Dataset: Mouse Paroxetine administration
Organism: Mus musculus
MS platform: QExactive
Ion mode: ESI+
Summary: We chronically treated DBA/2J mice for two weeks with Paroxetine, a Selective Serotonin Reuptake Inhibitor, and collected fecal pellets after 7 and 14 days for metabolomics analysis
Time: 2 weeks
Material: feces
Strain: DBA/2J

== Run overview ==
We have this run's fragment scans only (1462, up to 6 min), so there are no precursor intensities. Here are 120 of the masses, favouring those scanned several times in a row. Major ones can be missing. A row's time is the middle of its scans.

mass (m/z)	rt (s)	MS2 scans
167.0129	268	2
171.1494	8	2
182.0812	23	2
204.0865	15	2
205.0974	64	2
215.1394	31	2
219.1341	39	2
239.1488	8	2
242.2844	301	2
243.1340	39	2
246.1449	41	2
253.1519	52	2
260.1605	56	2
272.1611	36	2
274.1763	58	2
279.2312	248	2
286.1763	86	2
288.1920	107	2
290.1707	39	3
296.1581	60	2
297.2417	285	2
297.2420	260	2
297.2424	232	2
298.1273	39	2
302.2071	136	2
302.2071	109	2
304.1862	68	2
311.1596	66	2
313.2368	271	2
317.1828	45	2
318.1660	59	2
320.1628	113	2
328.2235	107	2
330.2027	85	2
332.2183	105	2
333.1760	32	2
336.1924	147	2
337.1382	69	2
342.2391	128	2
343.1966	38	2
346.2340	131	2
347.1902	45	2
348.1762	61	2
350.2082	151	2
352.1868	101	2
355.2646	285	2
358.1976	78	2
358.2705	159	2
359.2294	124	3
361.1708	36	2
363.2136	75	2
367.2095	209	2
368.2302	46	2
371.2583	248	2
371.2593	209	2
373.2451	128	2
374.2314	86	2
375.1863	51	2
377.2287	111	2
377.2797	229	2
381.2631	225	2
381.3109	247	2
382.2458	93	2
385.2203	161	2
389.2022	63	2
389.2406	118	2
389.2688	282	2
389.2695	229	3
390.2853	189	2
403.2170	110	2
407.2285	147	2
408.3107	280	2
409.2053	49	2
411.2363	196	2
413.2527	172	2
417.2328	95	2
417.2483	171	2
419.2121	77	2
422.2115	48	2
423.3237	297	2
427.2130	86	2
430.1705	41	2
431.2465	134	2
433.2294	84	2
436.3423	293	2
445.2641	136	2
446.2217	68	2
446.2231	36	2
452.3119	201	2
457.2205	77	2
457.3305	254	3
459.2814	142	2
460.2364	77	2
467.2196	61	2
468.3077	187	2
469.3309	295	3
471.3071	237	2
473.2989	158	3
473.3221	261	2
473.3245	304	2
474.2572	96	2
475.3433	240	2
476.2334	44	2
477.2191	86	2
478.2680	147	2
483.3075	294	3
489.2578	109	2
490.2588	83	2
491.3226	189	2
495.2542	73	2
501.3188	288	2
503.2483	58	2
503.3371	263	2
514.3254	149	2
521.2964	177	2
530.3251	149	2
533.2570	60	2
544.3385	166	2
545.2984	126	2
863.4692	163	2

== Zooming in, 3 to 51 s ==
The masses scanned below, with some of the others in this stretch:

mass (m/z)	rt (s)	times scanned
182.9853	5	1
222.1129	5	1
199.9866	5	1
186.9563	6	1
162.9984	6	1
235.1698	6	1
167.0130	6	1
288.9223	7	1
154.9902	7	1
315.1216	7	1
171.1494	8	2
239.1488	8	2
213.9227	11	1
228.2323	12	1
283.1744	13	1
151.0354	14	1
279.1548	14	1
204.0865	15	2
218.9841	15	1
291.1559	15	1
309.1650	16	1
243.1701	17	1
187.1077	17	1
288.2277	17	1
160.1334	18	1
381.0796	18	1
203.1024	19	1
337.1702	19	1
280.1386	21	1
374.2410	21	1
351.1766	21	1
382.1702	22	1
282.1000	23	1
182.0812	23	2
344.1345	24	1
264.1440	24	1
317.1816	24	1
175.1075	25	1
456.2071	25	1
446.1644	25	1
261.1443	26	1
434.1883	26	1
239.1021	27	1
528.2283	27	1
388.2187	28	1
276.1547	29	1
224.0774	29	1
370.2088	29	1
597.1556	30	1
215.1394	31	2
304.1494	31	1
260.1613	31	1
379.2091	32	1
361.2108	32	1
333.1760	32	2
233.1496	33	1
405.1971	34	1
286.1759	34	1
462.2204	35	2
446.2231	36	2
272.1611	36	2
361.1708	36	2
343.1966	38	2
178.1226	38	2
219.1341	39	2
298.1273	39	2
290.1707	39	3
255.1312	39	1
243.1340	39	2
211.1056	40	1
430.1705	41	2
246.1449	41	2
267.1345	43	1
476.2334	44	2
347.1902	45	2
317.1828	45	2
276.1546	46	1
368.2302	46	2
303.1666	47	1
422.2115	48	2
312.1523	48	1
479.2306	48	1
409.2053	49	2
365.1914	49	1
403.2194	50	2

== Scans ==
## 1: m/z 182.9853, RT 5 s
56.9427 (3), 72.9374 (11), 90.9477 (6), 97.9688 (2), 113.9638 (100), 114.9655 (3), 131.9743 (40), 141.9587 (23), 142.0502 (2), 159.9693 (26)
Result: Likely inorganic or metal-containing ion.

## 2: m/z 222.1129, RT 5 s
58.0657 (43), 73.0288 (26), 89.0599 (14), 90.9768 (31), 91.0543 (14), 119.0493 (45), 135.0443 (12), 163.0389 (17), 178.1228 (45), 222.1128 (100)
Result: Best ion formula, uncertain: C12H16NO3+.
Fragment ions: 222.1128 = precursor; 178.1228 = C11H16NO+ loss of CO2; 163.0389 = C9H7O3+ loss of C3H9N; 135.0443 = C8H7O2+ loss of C4H9NO; 119.0493 = C8H7O+; 91.0543 = C7H7+; 73.0288 = C3H5O2+; 58.0657 = C3H8N+

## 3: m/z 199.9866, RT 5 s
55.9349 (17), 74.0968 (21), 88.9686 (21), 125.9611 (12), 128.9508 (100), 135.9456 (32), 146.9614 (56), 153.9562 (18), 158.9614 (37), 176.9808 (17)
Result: Likely inorganic or metal-containing ion.

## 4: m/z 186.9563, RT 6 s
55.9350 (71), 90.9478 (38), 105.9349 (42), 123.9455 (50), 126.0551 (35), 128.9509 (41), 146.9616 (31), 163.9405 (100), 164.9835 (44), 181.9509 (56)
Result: Likely inorganic or metal-containing ion.

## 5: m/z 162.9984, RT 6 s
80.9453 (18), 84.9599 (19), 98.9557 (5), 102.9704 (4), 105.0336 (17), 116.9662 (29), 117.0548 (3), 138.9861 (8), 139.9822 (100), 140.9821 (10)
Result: Likely inorganic or metal-containing ion.

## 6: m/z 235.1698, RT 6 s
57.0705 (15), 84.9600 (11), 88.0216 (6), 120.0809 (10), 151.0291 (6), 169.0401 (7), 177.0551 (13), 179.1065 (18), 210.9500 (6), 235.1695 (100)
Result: Precursor loses C4H8 to 179.1065. By mass alone: 57.0705 C4H9+. No confident formula. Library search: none.

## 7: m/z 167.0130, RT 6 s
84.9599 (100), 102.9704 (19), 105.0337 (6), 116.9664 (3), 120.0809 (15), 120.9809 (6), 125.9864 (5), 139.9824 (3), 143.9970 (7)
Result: Probably not a sample metabolite as such: calcium adduct ion, CaC5H7N2O2+.

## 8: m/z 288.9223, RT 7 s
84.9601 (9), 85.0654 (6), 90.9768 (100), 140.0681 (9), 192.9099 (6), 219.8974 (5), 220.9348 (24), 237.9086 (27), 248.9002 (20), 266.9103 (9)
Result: Likely inorganic or metal-containing ion.

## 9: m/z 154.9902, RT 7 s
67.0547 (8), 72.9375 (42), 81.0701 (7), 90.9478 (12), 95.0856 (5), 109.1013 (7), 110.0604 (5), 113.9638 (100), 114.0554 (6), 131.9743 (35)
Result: Likely inorganic or metal-containing ion.

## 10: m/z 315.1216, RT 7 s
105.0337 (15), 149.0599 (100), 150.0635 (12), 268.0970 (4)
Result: Likely Diethylene glycol dibenzoate, O=C(OCCOCCOC(=O)c1ccccc1)c1ccccc1 or a close isomer (C18H18O5, [M+H]+).
Fragment ions: 149.0599 = C9H9O2+; 105.0337 = C7H5O+
Possible structures for C18H18O5 [M+H]+ (probability): Diethylene glycol dibenzoate, O=C(OCCOCCOC(=O)c1ccccc1)c1ccccc1 0.42; none of these 0.58

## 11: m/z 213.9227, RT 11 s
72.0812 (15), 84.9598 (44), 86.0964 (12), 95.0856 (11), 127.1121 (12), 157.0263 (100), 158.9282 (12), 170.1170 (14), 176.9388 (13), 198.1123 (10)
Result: Likely inorganic or metal-containing ion. A better scan would help confirm this.

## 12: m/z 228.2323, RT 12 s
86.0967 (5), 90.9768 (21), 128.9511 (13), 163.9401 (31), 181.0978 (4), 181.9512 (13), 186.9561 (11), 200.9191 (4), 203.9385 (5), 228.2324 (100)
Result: Likely inorganic or metal-containing ion.

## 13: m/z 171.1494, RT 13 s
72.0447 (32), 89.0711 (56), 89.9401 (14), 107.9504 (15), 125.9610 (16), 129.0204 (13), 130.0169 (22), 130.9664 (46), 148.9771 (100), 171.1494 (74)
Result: Best ion formula, uncertain: C9H19N2O+. Much of the strong signal is not assigned to this ion.

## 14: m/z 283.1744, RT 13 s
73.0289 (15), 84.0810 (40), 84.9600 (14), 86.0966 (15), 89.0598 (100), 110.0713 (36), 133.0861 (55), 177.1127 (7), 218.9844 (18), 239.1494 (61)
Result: By mass alone: 89.0598 C4H9O2+, 86.0966 C5H12N+, 84.0810 C5H10N+, 73.0289 C3H5O2+. Possible markers: 89.0598 (polyethylene glycol unit), 84.0810 (lysine or pipecolate immonium). No confident formula. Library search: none.

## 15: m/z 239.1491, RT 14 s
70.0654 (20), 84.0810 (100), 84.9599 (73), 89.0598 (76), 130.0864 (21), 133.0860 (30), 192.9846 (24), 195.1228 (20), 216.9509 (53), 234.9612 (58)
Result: By mass alone: 89.0598 C4H9O2+, 84.0810 C5H10N+, 70.0654 C4H8N+. Possible markers: 89.0598 (polyethylene glycol unit), 84.0810 (lysine or pipecolate immonium), 70.0654 (proline immonium). No confident formula. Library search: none.

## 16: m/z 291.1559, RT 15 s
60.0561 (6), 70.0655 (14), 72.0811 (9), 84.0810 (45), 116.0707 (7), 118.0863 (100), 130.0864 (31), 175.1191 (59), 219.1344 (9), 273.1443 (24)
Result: By mass alone: 118.0863 C5H12NO2+, 116.0707 C5H10NO2+, 84.0810 C5H10N+, 72.0811 C4H10N+, 70.0655 C4H8N+. Possible markers: 84.0810 (lysine or pipecolate immonium). No confident formula. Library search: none.

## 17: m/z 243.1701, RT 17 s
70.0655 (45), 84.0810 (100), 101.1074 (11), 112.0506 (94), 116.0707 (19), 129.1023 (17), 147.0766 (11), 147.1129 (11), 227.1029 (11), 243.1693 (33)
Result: Best ion formula, uncertain: C12H23N2O3+. This ion alone may not settle the call.
Fragment ions: 243.1693 = precursor; 147.1129 = C6H15N2O2+ loss of C6H8O; 147.0766 = C5H11N2O3+ loss of C7H12; 129.1023 = C6H13N2O+; 116.0707 = C5H10NO2+; 101.1074 = C5H13N2+; 84.0810 = C5H10N+; 70.0655 = C4H8N+

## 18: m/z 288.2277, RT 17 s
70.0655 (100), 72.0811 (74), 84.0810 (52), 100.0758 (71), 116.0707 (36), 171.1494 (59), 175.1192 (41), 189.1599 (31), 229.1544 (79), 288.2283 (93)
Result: Best ion formula, uncertain: C14H30N3O3+.
Fragment ions: 288.2283 = precursor; 229.1544 = C11H21N2O3+ loss of C3H9N; 189.1599 = C9H21N2O2+ loss of C5H9NO; 171.1494 = C9H19N2O+; 116.0707 = C5H10NO2+; 100.0758 = C5H10NO+; 84.0810 = C5H10N+; 72.0811 = C4H10N+; 70.0655 = C4H8N+

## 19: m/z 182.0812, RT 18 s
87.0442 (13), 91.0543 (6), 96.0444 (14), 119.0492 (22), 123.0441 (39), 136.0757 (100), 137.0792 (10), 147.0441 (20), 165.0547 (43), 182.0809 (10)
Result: Tyrosine, C9H11NO3, [M+H]+, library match (level 2). SMILES NC(Cc1ccc(O)cc1)C(=O)O.
Fragment ions: 182.0809 = precursor; 165.0547 = C9H9O3+ loss of NH3; 147.0441 = C9H7O2+ loss of H2O + NH3; 136.0757 = C8H10NO+ loss of CH2O2; 123.0441 = C7H7O2+ loss of C2H5NO; 119.0492 = C8H7O+ loss of CH5NO2; 91.0543 = C7H7+ loss of C2H5NO3

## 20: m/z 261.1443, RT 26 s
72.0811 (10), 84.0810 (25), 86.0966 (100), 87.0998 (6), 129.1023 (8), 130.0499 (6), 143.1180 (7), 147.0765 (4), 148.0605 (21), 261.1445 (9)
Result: [M+H]+ of Leu-Glu (C11H20N2O5); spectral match. CC(C)CC(N)C(=O)NC(CCC(=O)O)C(=O)O Regioisomers cannot be ruled out by MS2.
Fragment ions: 261.1445 = precursor; 148.0605 = C5H10NO4+; 147.0765 = C5H11N2O3+; 143.1180 = C7H15N2O+; 130.0499 = C5H8NO3+; 129.1023 = C6H13N2O+; 86.0966 = C5H12N+; 84.0810 = C5H10N+; 72.0811 = C4H10N+

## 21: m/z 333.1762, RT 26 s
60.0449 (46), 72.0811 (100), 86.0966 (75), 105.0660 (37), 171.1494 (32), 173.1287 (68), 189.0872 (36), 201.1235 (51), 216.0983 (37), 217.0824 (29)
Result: C13H25N4O6+; most likely C13H24N4O6 as [M+H]+. No structure assigned.
Fragment ions: 217.0824 = C8H13N2O5+; 216.0983 = C8H14N3O4+; 201.1235 = C9H17N2O3+; 189.0872 = C7H13N2O4+; 173.1287 = C8H17N2O2+; 171.1494 = C9H19N2O+; 105.0660 = C3H9N2O2+; 86.0966 = C5H12N+; 72.0811 = C4H10N+; 60.0449 = C2H6NO+

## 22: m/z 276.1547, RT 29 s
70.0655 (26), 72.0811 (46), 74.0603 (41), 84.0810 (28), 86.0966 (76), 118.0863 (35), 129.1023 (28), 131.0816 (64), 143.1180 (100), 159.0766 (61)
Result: C11H22N3O5+; most likely C11H21N3O5 as [M+H]+. No structure assigned. Likely class: Polypeptides.
Fragment ions: 159.0766 = C6H11N2O3+; 143.1180 = C7H15N2O+; 131.0816 = C5H11N2O2+; 129.1023 = C6H13N2O+; 118.0863 = C5H12NO2+; 86.0966 = C5H12N+; 84.0810 = C5H10N+; 74.0603 = C3H8NO+; 72.0811 = C4H10N+; 70.0655 = C4H8N+
Possible structures for C11H21N3O5 [M+H]+ (probability): Gly-Leu-Ser, CC(C)CC(NC(=O)CN)C(=O)NC(CO)C(=O)O 0.15; none of these 0.85

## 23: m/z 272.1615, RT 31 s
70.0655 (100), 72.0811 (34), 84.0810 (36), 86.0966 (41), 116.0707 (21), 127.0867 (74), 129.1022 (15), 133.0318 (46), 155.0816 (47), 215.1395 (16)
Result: C12H22N3O4+; most likely C12H21N3O4 as [M+H]+. No structure assigned.
Fragment ions: 215.1395 = C10H19N2O3+ loss of C2H3NO; 155.0816 = C7H11N2O2+; 129.1022 = C6H13N2O+; 127.0867 = C6H11N2O+; 116.0707 = C5H10NO2+; 86.0966 = C5H12N+; 84.0810 = C5H10N+; 72.0811 = C4H10N+; 70.0655 = C4H8N+
Possible structures for C12H21N3O4 [M+H]+ (probability): Gly-Pro-Val, CC(C)C(NC(=O)C1CCCN1C(=O)CN)C(=O)O 0.14; none of these 0.86

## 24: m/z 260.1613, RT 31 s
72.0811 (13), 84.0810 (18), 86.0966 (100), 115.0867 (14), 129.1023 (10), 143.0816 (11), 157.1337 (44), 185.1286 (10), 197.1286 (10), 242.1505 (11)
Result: C11H22N3O4+; most likely C11H21N3O4 as [M+H]+. No structure assigned.
Fragment ions: 242.1505 = C11H20N3O3+ loss of H2O; 197.1286 = C10H17N2O2+ loss of CH5NO2; 185.1286 = C9H17N2O2+ loss of C2H5NO2; 157.1337 = C8H17N2O+; 143.0816 = C6H11N2O2+; 129.1023 = C6H13N2O+; 115.0867 = C5H11N2O+; 86.0966 = C5H12N+; 84.0810 = C5H10N+; 72.0811 = C4H10N+

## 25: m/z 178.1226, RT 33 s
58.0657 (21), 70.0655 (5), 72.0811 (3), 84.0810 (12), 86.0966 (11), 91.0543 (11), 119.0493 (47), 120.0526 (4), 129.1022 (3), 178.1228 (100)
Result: Ion formula C11H16NO+; adduct and structure open.
Fragment ions: 178.1228 = precursor; 119.0493 = C8H7O+ loss of C3H9N; 91.0543 = C7H7+ loss of C4H9NO; 86.0966 = C5H12N+ loss of C6H4O; 84.0810 = C5H10N+ loss of C6H6O; 72.0811 = C4H10N+; 70.0655 = C4H8N+; 58.0657 = C3H8N+
Possible structures for C11H16NO [M]+ (probability): (2-formylphenyl)methyl-trimethylazanium, C[N+](C)(C)Cc1ccccc1C=O 0.38; (3-formylphenyl)methyl-trimethylazanium, C[N+](C)(C)Cc1cccc(C=O)c1 0.18; trimethyl(phenacyl)azanium, C[N+](C)(C)CC(=O)c1ccccc1 0.08; (4-formylphenyl)methyl-trimethylazanium, C[N+](C)(C)Cc1ccc(C=O)cc1 0.05; none of these 0.31

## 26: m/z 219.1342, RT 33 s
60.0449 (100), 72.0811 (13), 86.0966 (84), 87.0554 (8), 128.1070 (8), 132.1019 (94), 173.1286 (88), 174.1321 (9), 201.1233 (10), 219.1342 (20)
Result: Serylleucine, C9H18N2O4, [M+H]+, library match (level 2). SMILES CC(C)CC(NC(=O)C(N)CO)C(=O)O Alternative with the same formula: Ser-Ile (CCC(C)C(NC(=O)C(N)CO)C(=O)O).
Fragment ions: 219.1342 = precursor; 201.1233 = C9H17N2O3+ loss of H2O; 173.1286 = C8H17N2O2+ loss of CH2O2; 132.1019 = C6H14NO2+ loss of C3H5NO2; 128.1070 = C7H14NO+ loss of C2H5NO3; 87.0554 = C3H7N2O+; 86.0966 = C5H12N+; 72.0811 = C4H10N+; 60.0449 = C2H6NO+

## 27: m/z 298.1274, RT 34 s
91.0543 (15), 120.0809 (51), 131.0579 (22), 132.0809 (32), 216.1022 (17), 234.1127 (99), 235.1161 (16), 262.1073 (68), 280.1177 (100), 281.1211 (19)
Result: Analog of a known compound (O=CC(NC(Cc1ccccc1)C(=O)O)C(O)C(O)C(O)CO); mass difference -30.0106, -CH2O. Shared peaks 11, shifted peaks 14. So [M+H]+ of C14H19NO6. The scaffold is a hypothesis.
Fragment ions: 280.1177 = C14H18NO5+ loss of H2O; 262.1073 = C14H16NO4+ loss of 2 H2O; 234.1127 = C13H16NO3+ loss of CH2O2 + H2O; 216.1022 = C13H14NO2+; 132.0809 = C9H10N+; 91.0543 = C7H7+

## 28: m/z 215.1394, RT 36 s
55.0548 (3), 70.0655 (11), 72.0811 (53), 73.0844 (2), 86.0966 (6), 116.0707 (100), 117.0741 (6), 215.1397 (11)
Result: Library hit: Valylproline; C10H18N2O3; [M+H]+; CC(C)C(N)C(=O)N1CCCC1C(=O)O. Compound class: Carboxylic acids and derivatives.
Fragment ions: 215.1397 = precursor; 116.0707 = C5H10NO2+ (piece *N1CCCC1C(=O)O); 86.0966 = C5H12N+; 72.0811 = C4H10N+ valine immonium; 70.0655 = C4H8N+ pyrrolinium (proline/pyrrolidine immonium); 55.0548 = C4H7+

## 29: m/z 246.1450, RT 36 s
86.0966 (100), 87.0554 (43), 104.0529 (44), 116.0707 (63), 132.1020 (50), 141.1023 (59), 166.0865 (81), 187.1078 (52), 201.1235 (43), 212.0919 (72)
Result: Ion formula C10H20N3O4+; adduct and structure open. Likely class: Carboxylic acids and derivatives.
Fragment ions: 201.1235 = C9H17N2O3+ loss of CH3NO; 187.1078 = C8H15N2O3+ loss of C2H5NO; 166.0865 = C9H12NO2+; 141.1023 = C7H13N2O+; 132.1020 = C6H14NO2+; 116.0707 = C5H10NO2+; 87.0554 = C3H7N2O+; 86.0966 = C5H12N+

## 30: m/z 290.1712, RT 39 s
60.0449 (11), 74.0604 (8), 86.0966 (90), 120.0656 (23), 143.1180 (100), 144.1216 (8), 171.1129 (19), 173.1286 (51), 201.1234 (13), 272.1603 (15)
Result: C12H24N3O5+; most likely C12H23N3O5 as [M+H]+. No structure assigned. Likely class: Carboxylic acids and derivatives.
Fragment ions: 272.1603 = C12H22N3O4+ loss of H2O; 201.1234 = C9H17N2O3+ loss of C3H7NO2; 173.1286 = C8H17N2O2+; 171.1129 = C8H15N2O2+; 143.1180 = C7H15N2O+; 86.0966 = C5H12N+; 74.0604 = C3H8NO+; 60.0449 = C2H6NO+
Possible structures for C12H23N3O5 [M+H]+ (probability): Leu-Ser-Ala, CC(C)CC(N)C(=O)NC(CO)C(=O)NC(C)C(=O)O 0.08; Ser-Leu-Ala, CC(C)CC(NC(=O)C(N)CO)C(=O)NC(C)C(=O)O 0.07; Gly-Leu-Thr, CC(C)CC(NC(=O)CN)C(=O)NC(C(=O)O)C(C)O 0.06; none of these 0.79

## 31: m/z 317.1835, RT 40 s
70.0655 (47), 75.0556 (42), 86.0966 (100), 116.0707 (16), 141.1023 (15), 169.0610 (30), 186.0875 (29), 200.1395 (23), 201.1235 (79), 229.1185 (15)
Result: C13H25N4O5+; most likely C13H24N4O5 as [M+H]+. No structure assigned. Likely class: Carboxylic acids and derivatives.
Fragment ions: 229.1185 = C10H17N2O4+ loss of C3H8N2O; 201.1235 = C9H17N2O3+; 200.1395 = C9H18N3O2+; 186.0875 = C7H12N3O3+; 169.0610 = C7H9N2O3+; 141.1023 = C7H13N2O+; 116.0707 = C5H10NO2+; 86.0966 = C5H12N+; 75.0556 = C2H7N2O+; 70.0655 = C4H8N+

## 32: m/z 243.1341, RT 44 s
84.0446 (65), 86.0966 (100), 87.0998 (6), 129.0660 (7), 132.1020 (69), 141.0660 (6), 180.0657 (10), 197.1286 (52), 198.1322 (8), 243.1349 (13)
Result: Ion formula C11H19N2O4+; adduct and structure open. Likely class: Carboxylic acids and derivatives.
Fragment ions: 243.1349 = precursor; 197.1286 = C10H17N2O2+ loss of CH2O2; 180.0657 = C9H10NO3+; 141.0660 = C6H9N2O2+; 132.1020 = C6H14NO2+; 129.0660 = C5H9N2O2+; 86.0966 = C5H12N+; 84.0446 = C4H6NO+

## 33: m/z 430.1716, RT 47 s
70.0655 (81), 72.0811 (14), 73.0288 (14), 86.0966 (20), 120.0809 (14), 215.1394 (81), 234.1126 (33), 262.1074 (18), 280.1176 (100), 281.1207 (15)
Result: C19H28NO10+; most likely C19H27NO10 as [M+H]+. No structure assigned.
Fragment ions: 280.1176 = C14H18NO5+; 262.1074 = C14H16NO4+; 234.1126 = C13H16NO3+; 86.0966 = C5H12N+; 73.0288 = C3H5O2+; 72.0811 = C4H10N+; 70.0655 = C4H8N+

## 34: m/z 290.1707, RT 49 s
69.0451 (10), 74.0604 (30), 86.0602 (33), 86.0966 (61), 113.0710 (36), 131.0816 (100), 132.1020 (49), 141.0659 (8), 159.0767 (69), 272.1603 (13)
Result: C12H24N3O5+; most likely C12H23N3O5 as [M+H]+. No structure assigned. Likely class: Carboxylic acids and derivatives.
Fragment ions: 272.1603 = C12H22N3O4+ loss of H2O; 159.0767 = C6H11N2O3+; 141.0659 = C6H9N2O2+; 132.1020 = C6H14NO2+; 131.0816 = C5H11N2O2+; 113.0710 = C5H9N2O+; 86.0966 = C5H12N+; 86.0602 = C4H8NO+; 74.0604 = C3H8NO+; 69.0451 = C3H5N2+
Possible structures for C12H23N3O5 [M+H]+ (probability): Gly-Thr-Leu, CC(C)CC(NC(=O)C(NC(=O)CN)C(C)O)C(=O)O 0.12; Ser-Ala-Leu, CC(C)CC(NC(=O)C(C)NC(=O)C(N)CO)C(=O)O 0.03; none of these 0.85

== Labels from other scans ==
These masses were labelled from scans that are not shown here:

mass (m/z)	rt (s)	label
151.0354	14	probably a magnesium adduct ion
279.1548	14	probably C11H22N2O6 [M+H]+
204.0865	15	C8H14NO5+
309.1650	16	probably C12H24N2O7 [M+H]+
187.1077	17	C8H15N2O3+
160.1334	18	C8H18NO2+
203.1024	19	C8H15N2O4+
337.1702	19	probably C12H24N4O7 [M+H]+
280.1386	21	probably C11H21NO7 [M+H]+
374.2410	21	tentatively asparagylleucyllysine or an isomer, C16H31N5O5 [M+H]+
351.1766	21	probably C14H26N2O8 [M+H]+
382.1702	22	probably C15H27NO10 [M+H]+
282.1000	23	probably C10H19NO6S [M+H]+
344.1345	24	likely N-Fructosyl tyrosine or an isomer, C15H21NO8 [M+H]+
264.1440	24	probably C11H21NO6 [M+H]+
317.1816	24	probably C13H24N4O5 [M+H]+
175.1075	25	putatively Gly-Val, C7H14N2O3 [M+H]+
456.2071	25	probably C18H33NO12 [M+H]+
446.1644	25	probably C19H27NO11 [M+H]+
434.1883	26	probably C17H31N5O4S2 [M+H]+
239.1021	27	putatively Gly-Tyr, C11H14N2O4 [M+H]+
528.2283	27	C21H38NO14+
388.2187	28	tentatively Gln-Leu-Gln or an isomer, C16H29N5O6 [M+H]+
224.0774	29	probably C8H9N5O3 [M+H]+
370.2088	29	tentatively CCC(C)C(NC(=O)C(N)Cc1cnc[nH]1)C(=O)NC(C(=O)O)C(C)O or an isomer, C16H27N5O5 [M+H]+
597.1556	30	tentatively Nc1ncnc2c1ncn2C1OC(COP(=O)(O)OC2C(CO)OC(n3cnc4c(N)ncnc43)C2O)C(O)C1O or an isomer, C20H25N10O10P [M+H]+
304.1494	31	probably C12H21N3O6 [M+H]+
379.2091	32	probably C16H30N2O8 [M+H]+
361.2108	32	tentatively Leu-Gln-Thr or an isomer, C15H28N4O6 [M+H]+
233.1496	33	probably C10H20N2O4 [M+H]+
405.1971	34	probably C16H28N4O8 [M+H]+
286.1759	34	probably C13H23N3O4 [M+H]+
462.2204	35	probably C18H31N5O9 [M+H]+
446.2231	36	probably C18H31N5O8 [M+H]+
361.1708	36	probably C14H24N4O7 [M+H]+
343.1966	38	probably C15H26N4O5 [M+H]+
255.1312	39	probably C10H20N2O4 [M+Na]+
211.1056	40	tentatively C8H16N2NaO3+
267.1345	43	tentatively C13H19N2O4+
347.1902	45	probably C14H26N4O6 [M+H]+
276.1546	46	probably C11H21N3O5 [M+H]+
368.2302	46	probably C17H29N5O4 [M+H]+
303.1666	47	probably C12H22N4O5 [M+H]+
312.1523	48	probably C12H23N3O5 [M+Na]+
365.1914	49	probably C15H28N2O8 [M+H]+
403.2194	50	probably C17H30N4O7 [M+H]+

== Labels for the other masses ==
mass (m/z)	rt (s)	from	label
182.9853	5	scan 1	probably an inorganic or metal-containing ion
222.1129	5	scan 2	tentatively C12H16NO3+
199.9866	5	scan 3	probably an inorganic or metal-containing ion
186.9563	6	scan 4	probably an inorganic or metal-containing ion
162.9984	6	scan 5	probably an inorganic or metal-containing ion
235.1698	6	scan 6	unknown
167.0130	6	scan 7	probably a calcium adduct ion
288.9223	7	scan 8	probably an inorganic or metal-containing ion
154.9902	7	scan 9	probably an inorganic or metal-containing ion
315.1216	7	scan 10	likely Diethylene glycol dibenzoate or an isomer, C18H18O5 [M+H]+, usually a lab contaminant
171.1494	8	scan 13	tentatively C9H19N2O+ (the spectrum may be mixed)
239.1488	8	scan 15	unknown
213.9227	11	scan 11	probably an inorganic or metal-containing ion
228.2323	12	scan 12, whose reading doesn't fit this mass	unknown
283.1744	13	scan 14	unknown
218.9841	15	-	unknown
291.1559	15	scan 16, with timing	probably [M+H-H2O]+ of the molecule that gives 309.1650 (C12H24N2O7)
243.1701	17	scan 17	tentatively C12H23N2O3+
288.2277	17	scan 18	tentatively C14H30N3O3+
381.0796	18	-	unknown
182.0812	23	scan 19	putatively Tyrosine, C9H11NO3 [M+H]+
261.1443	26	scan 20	putatively Leu-Glu or an isomer, C11H20N2O5 [M+H]+
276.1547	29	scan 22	probably C11H21N3O5 [M+H]+
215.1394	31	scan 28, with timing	putatively Valylproline, C10H18N2O3 [M+H]+, though it may just be [M+H-H2O]+ of the molecule that gives 233.1496 (C10H20N2O4)
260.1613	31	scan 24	probably C11H21N3O4 [M+H]+
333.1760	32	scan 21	probably C13H24N4O6 [M+H]+
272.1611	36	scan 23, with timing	probably [M+H-H2O]+ of the molecule that gives 290.1707 (C12H23N3O5)
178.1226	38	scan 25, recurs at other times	C11H16NO+ (perhaps background, or a peak's tail)
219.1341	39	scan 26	putatively Serylleucine or an isomer, C9H18N2O4 [M+H]+
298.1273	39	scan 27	probably C14H19NO6 [M+H]+
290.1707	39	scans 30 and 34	probably C12H23N3O5 [M+H]+
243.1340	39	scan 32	C11H19N2O4+
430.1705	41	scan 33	probably C19H27NO10 [M+H]+
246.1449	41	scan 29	C10H20N3O4+
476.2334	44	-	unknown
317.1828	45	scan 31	probably C13H24N4O5 [M+H]+
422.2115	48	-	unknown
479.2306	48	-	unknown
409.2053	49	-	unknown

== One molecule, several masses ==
- At 16 s, 2 masses probably come from one molecule, C12H24N2O7: 309.1650 [M+H]+ and 291.1559 [M+H-H2O]+.
- At 39 s, 2 masses probably come from one molecule, C12H23N3O5: 290.1707 [M+H]+ and 272.1611 [M+H-H2O]+.